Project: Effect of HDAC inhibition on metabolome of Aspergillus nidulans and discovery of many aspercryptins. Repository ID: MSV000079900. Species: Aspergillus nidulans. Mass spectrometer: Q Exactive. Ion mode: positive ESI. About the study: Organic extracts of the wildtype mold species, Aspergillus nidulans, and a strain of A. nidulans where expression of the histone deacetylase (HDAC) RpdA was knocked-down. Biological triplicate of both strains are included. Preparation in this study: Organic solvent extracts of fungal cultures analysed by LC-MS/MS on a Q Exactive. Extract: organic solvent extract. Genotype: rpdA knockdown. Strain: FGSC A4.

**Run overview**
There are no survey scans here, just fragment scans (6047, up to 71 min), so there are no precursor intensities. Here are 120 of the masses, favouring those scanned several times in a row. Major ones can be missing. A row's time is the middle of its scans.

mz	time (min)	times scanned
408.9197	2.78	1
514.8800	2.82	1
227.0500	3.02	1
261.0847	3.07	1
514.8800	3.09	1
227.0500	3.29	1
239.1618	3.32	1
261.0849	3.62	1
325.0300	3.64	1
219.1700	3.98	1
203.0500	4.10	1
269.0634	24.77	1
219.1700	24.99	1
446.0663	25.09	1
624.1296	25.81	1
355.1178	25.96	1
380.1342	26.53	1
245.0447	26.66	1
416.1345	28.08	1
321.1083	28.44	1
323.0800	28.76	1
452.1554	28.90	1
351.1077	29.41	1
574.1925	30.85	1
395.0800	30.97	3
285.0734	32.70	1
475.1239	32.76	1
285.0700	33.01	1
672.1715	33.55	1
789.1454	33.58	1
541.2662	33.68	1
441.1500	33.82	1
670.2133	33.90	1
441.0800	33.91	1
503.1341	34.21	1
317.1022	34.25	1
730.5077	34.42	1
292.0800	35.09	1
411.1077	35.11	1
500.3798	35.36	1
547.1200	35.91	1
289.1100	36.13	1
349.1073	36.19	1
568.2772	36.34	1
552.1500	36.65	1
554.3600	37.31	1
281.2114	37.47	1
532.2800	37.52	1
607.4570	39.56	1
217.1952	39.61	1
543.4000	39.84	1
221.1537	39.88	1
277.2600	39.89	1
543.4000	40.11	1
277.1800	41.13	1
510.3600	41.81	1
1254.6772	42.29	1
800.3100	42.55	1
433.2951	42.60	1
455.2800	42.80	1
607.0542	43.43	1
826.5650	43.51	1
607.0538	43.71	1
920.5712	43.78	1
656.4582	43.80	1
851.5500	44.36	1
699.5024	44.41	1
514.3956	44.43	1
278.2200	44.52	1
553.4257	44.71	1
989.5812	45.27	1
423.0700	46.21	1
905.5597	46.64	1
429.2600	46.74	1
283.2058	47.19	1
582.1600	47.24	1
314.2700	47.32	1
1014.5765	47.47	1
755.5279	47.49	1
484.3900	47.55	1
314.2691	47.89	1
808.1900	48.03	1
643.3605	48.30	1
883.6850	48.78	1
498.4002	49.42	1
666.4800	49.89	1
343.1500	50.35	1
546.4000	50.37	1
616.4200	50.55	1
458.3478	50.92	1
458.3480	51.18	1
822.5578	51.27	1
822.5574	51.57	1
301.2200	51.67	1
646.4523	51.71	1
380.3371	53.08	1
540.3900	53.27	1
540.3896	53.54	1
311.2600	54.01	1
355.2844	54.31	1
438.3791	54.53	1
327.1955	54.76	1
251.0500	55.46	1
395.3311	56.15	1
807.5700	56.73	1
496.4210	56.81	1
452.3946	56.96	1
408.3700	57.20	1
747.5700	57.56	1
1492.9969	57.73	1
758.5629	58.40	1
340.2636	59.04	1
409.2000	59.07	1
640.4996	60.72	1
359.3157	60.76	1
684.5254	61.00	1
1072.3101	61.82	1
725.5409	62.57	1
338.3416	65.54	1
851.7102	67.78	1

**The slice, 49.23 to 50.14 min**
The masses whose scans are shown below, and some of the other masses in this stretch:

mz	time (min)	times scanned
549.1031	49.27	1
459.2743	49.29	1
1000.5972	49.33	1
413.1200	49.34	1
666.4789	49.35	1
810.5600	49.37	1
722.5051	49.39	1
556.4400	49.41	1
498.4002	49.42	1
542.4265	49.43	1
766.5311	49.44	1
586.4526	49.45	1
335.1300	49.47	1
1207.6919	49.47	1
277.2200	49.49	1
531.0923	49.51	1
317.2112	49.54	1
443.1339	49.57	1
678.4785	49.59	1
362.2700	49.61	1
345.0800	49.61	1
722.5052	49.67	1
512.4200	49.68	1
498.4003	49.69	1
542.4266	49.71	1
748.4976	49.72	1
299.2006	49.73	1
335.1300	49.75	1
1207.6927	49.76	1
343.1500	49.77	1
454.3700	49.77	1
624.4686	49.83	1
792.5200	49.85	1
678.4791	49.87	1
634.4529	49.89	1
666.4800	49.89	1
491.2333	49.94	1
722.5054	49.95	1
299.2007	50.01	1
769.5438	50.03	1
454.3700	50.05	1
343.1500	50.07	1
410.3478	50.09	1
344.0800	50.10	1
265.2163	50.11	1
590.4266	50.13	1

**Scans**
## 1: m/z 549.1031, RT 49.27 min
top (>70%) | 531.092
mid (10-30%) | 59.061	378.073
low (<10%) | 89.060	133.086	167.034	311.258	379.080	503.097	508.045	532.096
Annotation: C28H21O12+; most likely C28H20O12 as [M+H]+. No structure assigned.
Peak assignments:
  m/z 378.073 C21H14O7+•
  m/z 531.092 C28H19O11+ loss of H2O

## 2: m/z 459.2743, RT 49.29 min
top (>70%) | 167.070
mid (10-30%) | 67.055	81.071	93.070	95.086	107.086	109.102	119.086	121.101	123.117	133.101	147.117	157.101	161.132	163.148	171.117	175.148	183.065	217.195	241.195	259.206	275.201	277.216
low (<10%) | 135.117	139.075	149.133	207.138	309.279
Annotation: Composition C27H39O6+; not identified further.
Peak assignments:
  m/z 67.055 C5H7+
  m/z 81.071 C6H9+
  m/z 93.070 C7H9+
  m/z 95.086 C7H11+
  m/z 107.086 C8H11+
  m/z 109.102 C8H13+
  m/z 119.086 C9H11+
  m/z 121.101 C9H13+
  m/z 123.117 C9H15+
  m/z 133.101 C10H13+
  m/z 135.117 C10H15+
  m/z 139.075 C8H11O2+
  m/z 147.117 C11H15+
  m/z 149.133 C11H17+
  m/z 157.101 C12H13+
  m/z 161.132 C12H17+
  m/z 163.148 C12H19+
  m/z 167.070 C9H11O3+
  m/z 171.117 C13H15+
  m/z 175.148 C13H19+
  m/z 183.065 C9H11O4+
  m/z 207.138 C13H19O2+
  m/z 217.195 C16H25+
  m/z 241.195 C18H25+
  m/z 259.206 C18H27O+
  m/z 275.201 C18H27O2+
  m/z 277.216 C18H29O2+

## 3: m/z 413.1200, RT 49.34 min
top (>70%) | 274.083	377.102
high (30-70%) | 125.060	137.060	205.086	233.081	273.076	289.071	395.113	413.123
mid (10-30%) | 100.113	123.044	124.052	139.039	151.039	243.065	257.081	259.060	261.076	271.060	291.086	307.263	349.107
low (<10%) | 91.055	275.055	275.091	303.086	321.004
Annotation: Fragments with one fitting formula: 151.039 C8H7O3+, 139.039 C7H7O3+, 125.060 C7H9O2+, 123.044 C7H7O2+, 100.113 C6H14N+, 91.055 C7H7+.

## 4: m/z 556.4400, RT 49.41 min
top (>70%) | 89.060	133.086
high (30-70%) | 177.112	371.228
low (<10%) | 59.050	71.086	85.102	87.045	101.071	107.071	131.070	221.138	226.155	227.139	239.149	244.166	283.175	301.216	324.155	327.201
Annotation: [M+NH4]+ of C28H58O9; probably Octaethylene glycol monododecyl ether, CCCCCCCCCCCCOCCOCCOCCOCCOCCOCCOCCOCCO or a near isomer.
Peak assignments:
  m/z 87.045 C4H7O2+
  m/z 89.060 C4H9O2+
  m/z 133.086 C6H13O3+
  m/z 177.112 C8H17O4+
  m/z 221.138 C10H21O5+
  m/z 283.175 C12H27O7+
  m/z 301.216 C20H29O2+
  m/z 327.201 C14H31O8+
  m/z 371.228 C16H35O9+

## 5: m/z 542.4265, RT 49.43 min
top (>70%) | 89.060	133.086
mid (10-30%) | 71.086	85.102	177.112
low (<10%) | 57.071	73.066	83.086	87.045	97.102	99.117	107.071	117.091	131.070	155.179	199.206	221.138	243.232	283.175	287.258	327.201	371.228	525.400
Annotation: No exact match. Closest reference: Polidocanol, CCCCCCCCCCCCOCCOCCOCCOCCOCCOCCOCCOCCOCCO ([M+NH4]+ 600.4681), shifted by -58.0419 (-C3H6O). Formula C27H56O9, [M+NH4]+.
Peak assignments:
  m/z 57.071 C4H9+
  m/z 71.086 C5H11+
  m/z 73.066 C4H9O+
  m/z 83.086 C6H11+
  m/z 85.102 C6H13+
  m/z 87.045 C4H7O2+
  m/z 89.060 C4H9O2+
  m/z 97.102 C7H13+
  m/z 99.117 C7H15+
  m/z 107.071 C4H11O3+
  m/z 117.091 C6H13O2+
  m/z 131.070 C6H11O3+
  m/z 133.086 C6H13O3+
  m/z 155.179 C11H23+
  m/z 177.112 C8H17O4+
  m/z 199.206 C13H27O+
  m/z 221.138 C10H21O5+
  m/z 243.232 C15H31O2+
  m/z 371.228 C16H35O9+
  m/z 525.400 C27H57O9+ loss of NH3

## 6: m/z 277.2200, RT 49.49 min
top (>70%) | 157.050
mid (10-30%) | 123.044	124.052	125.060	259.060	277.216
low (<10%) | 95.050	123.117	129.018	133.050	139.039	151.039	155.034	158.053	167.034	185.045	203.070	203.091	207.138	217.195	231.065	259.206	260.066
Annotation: No confident match or formula.

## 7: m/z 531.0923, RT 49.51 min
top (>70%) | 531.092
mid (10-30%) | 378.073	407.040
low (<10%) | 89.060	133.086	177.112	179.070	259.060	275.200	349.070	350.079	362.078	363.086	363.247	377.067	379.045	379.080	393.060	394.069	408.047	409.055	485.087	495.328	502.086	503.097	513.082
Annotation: C28H19O11+; most likely C28H18O11 as [M+H]+. No structure assigned.
Peak assignments:
  m/z 350.079 C20H14O6+•
  m/z 377.067 C21H13O7+
  m/z 378.073 C21H14O7+•
  m/z 379.045 C20H11O8+
  m/z 407.040 C21H11O9+
  m/z 503.097 C27H19O10+ loss of CO
  m/z 513.082 C28H17O10+ loss of H2O
  m/z 531.092 precursor

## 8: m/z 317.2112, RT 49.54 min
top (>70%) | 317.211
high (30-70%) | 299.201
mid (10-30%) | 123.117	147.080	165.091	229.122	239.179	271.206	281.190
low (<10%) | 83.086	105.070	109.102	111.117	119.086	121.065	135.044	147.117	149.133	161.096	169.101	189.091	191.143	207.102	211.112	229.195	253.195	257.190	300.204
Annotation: Composition C20H29O3+; not identified further.
Peak assignments:
  m/z 83.086 C6H11+
  m/z 105.070 C8H9+
  m/z 109.102 C8H13+
  m/z 111.117 C8H15+
  m/z 119.086 C9H11+
  m/z 121.065 C8H9O+
  m/z 123.117 C9H15+
  m/z 135.044 C8H7O2+
  m/z 147.080 C10H11O+
  m/z 147.117 C11H15+
  m/z 149.133 C11H17+
  m/z 161.096 C11H13O+
  m/z 165.091 C10H13O2+
  m/z 169.101 C13H13+
  m/z 189.091 C12H13O2+
  m/z 191.143 C13H19O+
  m/z 207.102 C12H15O3+
  m/z 229.122 C15H17O2+ loss of C5H12O
  m/z 229.195 C17H25+ loss of C3H4O3
  m/z 239.179 C18H23+ loss of C2H6O3
  m/z 253.195 C19H25+ loss of CH2O2 + H2O
  m/z 257.190 C18H25O+ loss of C2H4O2
  m/z 271.206 C19H27O+ loss of CH2O2
  m/z 281.190 C20H25O+ loss of 2 H2O
  m/z 299.201 C20H27O2+ loss of H2O
  m/z 317.211 precursor

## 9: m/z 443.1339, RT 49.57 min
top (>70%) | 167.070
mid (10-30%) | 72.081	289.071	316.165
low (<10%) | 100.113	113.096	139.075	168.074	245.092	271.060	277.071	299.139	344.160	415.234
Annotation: Composition C23H23O9+; not identified further.
Peak assignments:
  m/z 113.096 C7H13O+
  m/z 167.070 C9H11O3+
  m/z 289.071 C15H13O6+

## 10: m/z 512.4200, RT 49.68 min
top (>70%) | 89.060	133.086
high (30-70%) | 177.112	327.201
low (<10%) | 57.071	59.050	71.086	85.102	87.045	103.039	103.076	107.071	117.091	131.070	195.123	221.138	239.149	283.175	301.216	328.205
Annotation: Fragments with one fitting formula: 133.086 C6H13O3+, 103.039 C4H7O3+, 89.060 C4H9O2+, 85.102 C6H13+. Commonly read as 133.086 (polyethylene glycol unit), 89.060 (polyethylene glycol unit), though other structures fit.

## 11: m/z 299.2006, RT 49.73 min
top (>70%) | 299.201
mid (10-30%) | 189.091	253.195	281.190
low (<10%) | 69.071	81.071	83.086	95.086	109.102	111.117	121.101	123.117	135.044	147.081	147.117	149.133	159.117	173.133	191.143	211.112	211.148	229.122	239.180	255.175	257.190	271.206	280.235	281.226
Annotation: Composition C20H27O2+; not identified further.
Peak assignments:
  m/z 69.071 C5H9+
  m/z 81.071 C6H9+
  m/z 83.086 C6H11+
  m/z 95.086 C7H11+
  m/z 109.102 C8H13+
  m/z 111.117 C8H15+
  m/z 121.101 C9H13+
  m/z 123.117 C9H15+
  m/z 135.044 C8H7O2+
  m/z 147.081 C10H11O+
  m/z 147.117 C11H15+
  m/z 149.133 C11H17+
  m/z 159.117 C12H15+
  m/z 173.133 C13H17+
  m/z 189.091 C12H13O2+
  m/z 191.143 C13H19O+
  m/z 211.112 C15H15O+ loss of C5H12O
  m/z 211.148 C16H19+ loss of C4H8O2
  m/z 229.122 C15H17O2+ loss of C5H10
  m/z 239.180 C18H23+ loss of C2H4O2
  m/z 253.195 C19H25+ loss of CH2O2
  m/z 255.175 C18H23O+ loss of C2H4O
  m/z 257.190 C18H25O+ loss of C2H2O
  m/z 271.206 C19H27O+ loss of CO
  m/z 281.190 C20H25O+ loss of H2O
  m/z 299.201 precursor

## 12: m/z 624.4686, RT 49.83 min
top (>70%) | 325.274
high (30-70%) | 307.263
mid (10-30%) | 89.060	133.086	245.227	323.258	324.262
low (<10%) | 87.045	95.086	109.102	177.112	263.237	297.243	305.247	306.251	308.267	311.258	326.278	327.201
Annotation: C32H66NO10+; most likely C32H62O10 as [M+NH4]+. No structure assigned.
Peak assignments:
  m/z 89.060 C4H9O2+
  m/z 133.086 C6H13O3+
  m/z 177.112 C8H17O4+
  m/z 245.227 C18H29+
  m/z 263.237 C18H31O+
  m/z 297.243 C18H33O3+
  m/z 307.263 C20H35O2+
  m/z 311.258 C19H35O3+
  m/z 323.258 C20H35O3+
  m/z 325.274 C20H37O3+

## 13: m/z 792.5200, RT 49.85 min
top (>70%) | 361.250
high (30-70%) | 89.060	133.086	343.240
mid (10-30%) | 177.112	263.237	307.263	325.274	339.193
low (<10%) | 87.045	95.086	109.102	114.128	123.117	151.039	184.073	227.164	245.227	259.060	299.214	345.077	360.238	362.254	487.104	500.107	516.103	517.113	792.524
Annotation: Fragments with one fitting formula: 133.086 C6H13O3+, 89.060 C4H9O2+. Commonly read as 133.086 (polyethylene glycol unit), 89.060 (polyethylene glycol unit), though other structures fit.

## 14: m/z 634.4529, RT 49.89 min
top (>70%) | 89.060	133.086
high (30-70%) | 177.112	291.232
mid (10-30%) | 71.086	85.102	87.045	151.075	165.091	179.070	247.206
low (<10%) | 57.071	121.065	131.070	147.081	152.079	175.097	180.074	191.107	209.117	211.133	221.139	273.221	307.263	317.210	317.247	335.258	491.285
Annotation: Putatively Nonoxynol-9 (C33H60O10, [M+NH4]+): CCCCCCCCCc1ccc(OCCOCCOCCOCCOCCOCCOCCOCCOCCO)cc1. Compound class: Phenol ethers.
Peak assignments:
  m/z 57.071 C4H9+ (piece *CCCC)
  m/z 71.086 C5H11+ (piece *CCCCC)
  m/z 85.102 C6H13+ (piece *CCCCCC)
  m/z 87.045 C4H7O2+
  m/z 89.060 C4H9O2+ (piece *CCOCCO)
  m/z 121.065 C8H9O+
  m/z 131.070 C6H11O3+
  m/z 133.086 C6H13O3+ (piece *CCOCCOCCO)
  m/z 147.081 C10H11O+
  m/z 165.091 C10H13O2+
  m/z 175.097 C8H15O4+
  m/z 177.112 C8H17O4+ (piece *CCOCCOCCOCCO)
  m/z 191.107 C12H15O2+
  m/z 209.117 C12H17O3+
  m/z 211.133 C12H19O3+
  m/z 221.139 C10H21O5+ (piece *CCOCCOCCOCCOCCO)
  m/z 247.206 C17H27O+ (piece *CCOc1ccc(CCCCCCCCC)cc1)
  m/z 273.221 C19H29O+
  m/z 291.232 C19H31O2+ (piece *CCOCCOc1ccc(CCCCCCCCC)cc1)
  m/z 335.258 C21H35O3+ (piece *CCOCCOCCOc1ccc(CCCCCCCCC)cc1)
  m/z 491.285 C24H43O10+ (piece *c1ccc(OCCOCCOCCOCCOCCOCCOCCOCCOCCO)cc1)

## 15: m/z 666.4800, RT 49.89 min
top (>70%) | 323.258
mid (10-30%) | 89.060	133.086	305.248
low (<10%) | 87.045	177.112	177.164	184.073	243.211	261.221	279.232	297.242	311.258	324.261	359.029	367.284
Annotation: Ion formula probably C34H68NO11+.
Peak assignments:
  m/z 89.060 C4H9O2+
  m/z 133.086 C6H13O3+
  m/z 177.112 C8H17O4+
  m/z 243.211 C18H27+
  m/z 261.221 C18H29O+
  m/z 279.232 C18H31O2+
  m/z 305.248 C20H33O2+
  m/z 323.258 C20H35O3+
Possible structures for C34H64O11 [M+NH4]+ (probability):
  O=CCCCCCCCC=CCCCCCCCC(=O)OCCOCCOCCOCCOCCOCCOCCOCCO (in silico) 7%
  CCCCCC1OC1CC=CCCCCCCCC(=O)OCCOCCOCCOCCOCCOCCOCCOCCO (in silico) 4%
  not listed 89%

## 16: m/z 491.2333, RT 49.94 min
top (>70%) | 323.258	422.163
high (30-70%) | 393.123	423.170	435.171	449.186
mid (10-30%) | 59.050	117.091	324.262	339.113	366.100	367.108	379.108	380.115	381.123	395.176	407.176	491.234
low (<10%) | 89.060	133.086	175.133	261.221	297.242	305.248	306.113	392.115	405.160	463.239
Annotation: Composition C32H31N2O3+; not identified further. Class: Prenol lipids.
Peak assignments:
  m/z 59.050 C3H7O+
  m/z 117.091 C6H13O2+
  m/z 175.133 C9H19O3+
  m/z 306.113 C19H16NO3+
  m/z 339.113 C22H15N2O2+
  m/z 366.100 C23H14N2O3+•
  m/z 367.108 C23H15N2O3+
  m/z 379.108 C24H15N2O3+
  m/z 380.115 C24H16N2O3+•
  m/z 381.123 C24H17N2O3+
  m/z 393.123 C25H17N2O3+ loss of C7H14
  m/z 395.176 C26H23N2O2+ loss of C6H8O
  m/z 405.160 C27H21N2O2+ loss of C5H10O
  m/z 407.176 C27H23N2O2+ loss of C5H8O
  m/z 422.163 C27H22N2O3+•
  m/z 435.171 C28H23N2O3+ loss of C4H8
  m/z 449.186 C29H25N2O3+ loss of C3H6
  m/z 463.239 C31H31N2O2+ loss of CO
  m/z 491.234 precursor

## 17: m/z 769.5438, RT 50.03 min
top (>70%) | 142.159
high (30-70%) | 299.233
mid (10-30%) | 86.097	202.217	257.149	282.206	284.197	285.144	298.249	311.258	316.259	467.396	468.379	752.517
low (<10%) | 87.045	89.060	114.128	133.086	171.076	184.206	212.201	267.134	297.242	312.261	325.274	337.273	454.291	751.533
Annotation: Fragments with one fitting formula: 142.159 C9H20N+, 133.086 C6H13O3+, 114.128 C7H16N+, 89.060 C4H9O2+, 86.097 C5H12N+.

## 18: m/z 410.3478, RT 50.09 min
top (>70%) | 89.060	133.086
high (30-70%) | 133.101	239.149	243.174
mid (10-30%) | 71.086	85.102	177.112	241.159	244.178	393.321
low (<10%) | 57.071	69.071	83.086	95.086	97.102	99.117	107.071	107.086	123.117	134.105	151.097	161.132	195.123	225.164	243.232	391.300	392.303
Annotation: C21H48NO6+; most likely C21H44O6 as [M+NH4]+. No structure assigned.
Peak assignments:
  m/z 57.071 C4H9+
  m/z 69.071 C5H9+
  m/z 71.086 C5H11+
  m/z 83.086 C6H11+
  m/z 85.102 C6H13+
  m/z 95.086 C7H11+
  m/z 97.102 C7H13+
  m/z 99.117 C7H15+
  m/z 107.071 C4H11O3+
  m/z 107.086 C8H11+
  m/z 123.117 C9H15+
  m/z 133.101 C10H13+
  m/z 151.097 C6H15O4+
  m/z 161.132 C12H17+
  m/z 195.123 C8H19O5+
  m/z 239.149 C10H23O6+
  m/z 393.321 C21H45O6+ loss of NH3
Possible structures for C21H44O6 [M+NH4]+ (probability):
  2-[2-[2-[2-(2-undecoxyethoxy)ethoxy]ethoxy]ethoxy]ethanol, CCCCCCCCCCCOCCOCCOCCOCCOCCO 22%
  CCCCCCCCCC(C)OCCOCCOCCOCCOCCO 13%
  not listed 65%

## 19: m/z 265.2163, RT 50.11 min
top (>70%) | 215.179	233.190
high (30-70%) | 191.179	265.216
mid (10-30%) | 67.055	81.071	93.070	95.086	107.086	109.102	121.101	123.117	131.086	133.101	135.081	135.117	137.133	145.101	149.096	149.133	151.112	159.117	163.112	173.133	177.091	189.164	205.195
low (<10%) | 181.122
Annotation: Composition C17H29O2+; not identified further.
Peak assignments:
  m/z 67.055 C5H7+
  m/z 81.071 C6H9+
  m/z 93.070 C7H9+
  m/z 95.086 C7H11+
  m/z 107.086 C8H11+
  m/z 109.102 C8H13+
  m/z 121.101 C9H13+
  m/z 123.117 C9H15+
  m/z 131.086 C10H11+
  m/z 133.101 C10H13+
  m/z 135.081 C9H11O+
  m/z 135.117 C10H15+
  m/z 137.133 C10H17+
  m/z 145.101 C11H13+
  m/z 149.096 C10H13O+
  m/z 149.133 C11H17+
  m/z 151.112 C10H15O+
  m/z 163.112 C11H15O+
  m/z 181.122 C11H17O2+ loss of C6H12
  m/z 189.164 C14H21+ loss of C3H8O2
  m/z 191.179 C14H23+ loss of C3H6O2
  m/z 205.195 C15H25+ loss of C2H4O2
  m/z 215.179 C16H23+
  m/z 233.190 C16H25O+ loss of CH4O
  m/z 265.216 precursor

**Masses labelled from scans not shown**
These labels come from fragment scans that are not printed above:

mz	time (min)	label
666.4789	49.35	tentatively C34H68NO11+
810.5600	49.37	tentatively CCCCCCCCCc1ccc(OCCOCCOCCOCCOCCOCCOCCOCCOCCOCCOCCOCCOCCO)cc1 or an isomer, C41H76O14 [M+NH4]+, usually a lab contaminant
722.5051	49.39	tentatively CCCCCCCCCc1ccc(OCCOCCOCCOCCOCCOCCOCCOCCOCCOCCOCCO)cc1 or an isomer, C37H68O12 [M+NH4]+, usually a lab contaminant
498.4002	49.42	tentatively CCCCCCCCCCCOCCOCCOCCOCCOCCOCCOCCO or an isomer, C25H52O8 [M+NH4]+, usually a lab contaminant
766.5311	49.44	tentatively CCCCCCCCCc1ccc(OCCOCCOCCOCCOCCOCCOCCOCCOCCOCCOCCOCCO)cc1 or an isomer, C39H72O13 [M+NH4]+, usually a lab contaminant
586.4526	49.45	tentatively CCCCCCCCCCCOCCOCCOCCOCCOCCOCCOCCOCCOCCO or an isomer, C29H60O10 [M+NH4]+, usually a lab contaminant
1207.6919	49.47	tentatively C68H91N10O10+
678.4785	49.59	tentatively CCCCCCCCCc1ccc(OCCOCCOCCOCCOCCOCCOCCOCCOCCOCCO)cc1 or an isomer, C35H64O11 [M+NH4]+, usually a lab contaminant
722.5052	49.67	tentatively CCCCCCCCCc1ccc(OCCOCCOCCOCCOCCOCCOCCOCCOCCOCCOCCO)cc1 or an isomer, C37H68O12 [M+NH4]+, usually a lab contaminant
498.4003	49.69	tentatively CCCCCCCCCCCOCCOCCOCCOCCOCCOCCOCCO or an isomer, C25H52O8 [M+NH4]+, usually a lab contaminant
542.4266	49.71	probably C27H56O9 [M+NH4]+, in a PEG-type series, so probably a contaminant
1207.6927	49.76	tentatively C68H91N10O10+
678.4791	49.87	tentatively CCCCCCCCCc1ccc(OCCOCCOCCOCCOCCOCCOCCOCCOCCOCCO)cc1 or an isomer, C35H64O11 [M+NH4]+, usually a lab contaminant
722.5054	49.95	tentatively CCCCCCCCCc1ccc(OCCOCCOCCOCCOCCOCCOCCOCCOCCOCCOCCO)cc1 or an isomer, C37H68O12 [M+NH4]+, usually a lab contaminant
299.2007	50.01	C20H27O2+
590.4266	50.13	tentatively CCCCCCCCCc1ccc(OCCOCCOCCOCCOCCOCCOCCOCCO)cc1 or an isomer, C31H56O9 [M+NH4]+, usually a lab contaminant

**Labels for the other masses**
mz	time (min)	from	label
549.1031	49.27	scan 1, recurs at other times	probably C28H20O12 [M+H]+ (perhaps background, or a peak's tail)
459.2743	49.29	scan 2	C27H39O6+
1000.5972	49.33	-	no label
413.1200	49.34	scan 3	no label
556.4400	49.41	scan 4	likely Octaethylene glycol monododecyl ether or an isomer, C28H58O9 [M+NH4]+, usually a lab contaminant
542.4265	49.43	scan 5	probably C27H56O9 [M+NH4]+, in a PEG-type series, so probably a contaminant
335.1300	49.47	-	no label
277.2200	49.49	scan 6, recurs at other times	no label (perhaps background, or a peak's tail)
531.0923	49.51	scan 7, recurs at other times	probably C28H18O11 [M+H]+ (perhaps background, or a peak's tail)
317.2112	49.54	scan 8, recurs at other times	C20H29O3+ (perhaps background, or a peak's tail)
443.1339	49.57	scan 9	C23H23O9+
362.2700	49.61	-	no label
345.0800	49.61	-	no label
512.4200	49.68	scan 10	no label
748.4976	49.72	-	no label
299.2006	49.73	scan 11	C20H27O2+
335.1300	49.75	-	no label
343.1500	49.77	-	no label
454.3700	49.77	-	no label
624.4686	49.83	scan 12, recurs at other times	probably C32H62O10 [M+NH4]+ (perhaps background, or a peak's tail)
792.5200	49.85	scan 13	no label
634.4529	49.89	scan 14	putatively Nonoxynol-9, C33H60O10 [M+NH4]+, usually a lab contaminant
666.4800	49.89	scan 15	tentatively C34H68NO11+
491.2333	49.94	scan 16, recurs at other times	C32H31N2O3+ (perhaps background, or a peak's tail)
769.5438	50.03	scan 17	no label
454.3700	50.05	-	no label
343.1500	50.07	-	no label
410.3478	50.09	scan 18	probably C21H44O6 [M+NH4]+
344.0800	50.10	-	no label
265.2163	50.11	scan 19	C17H29O2+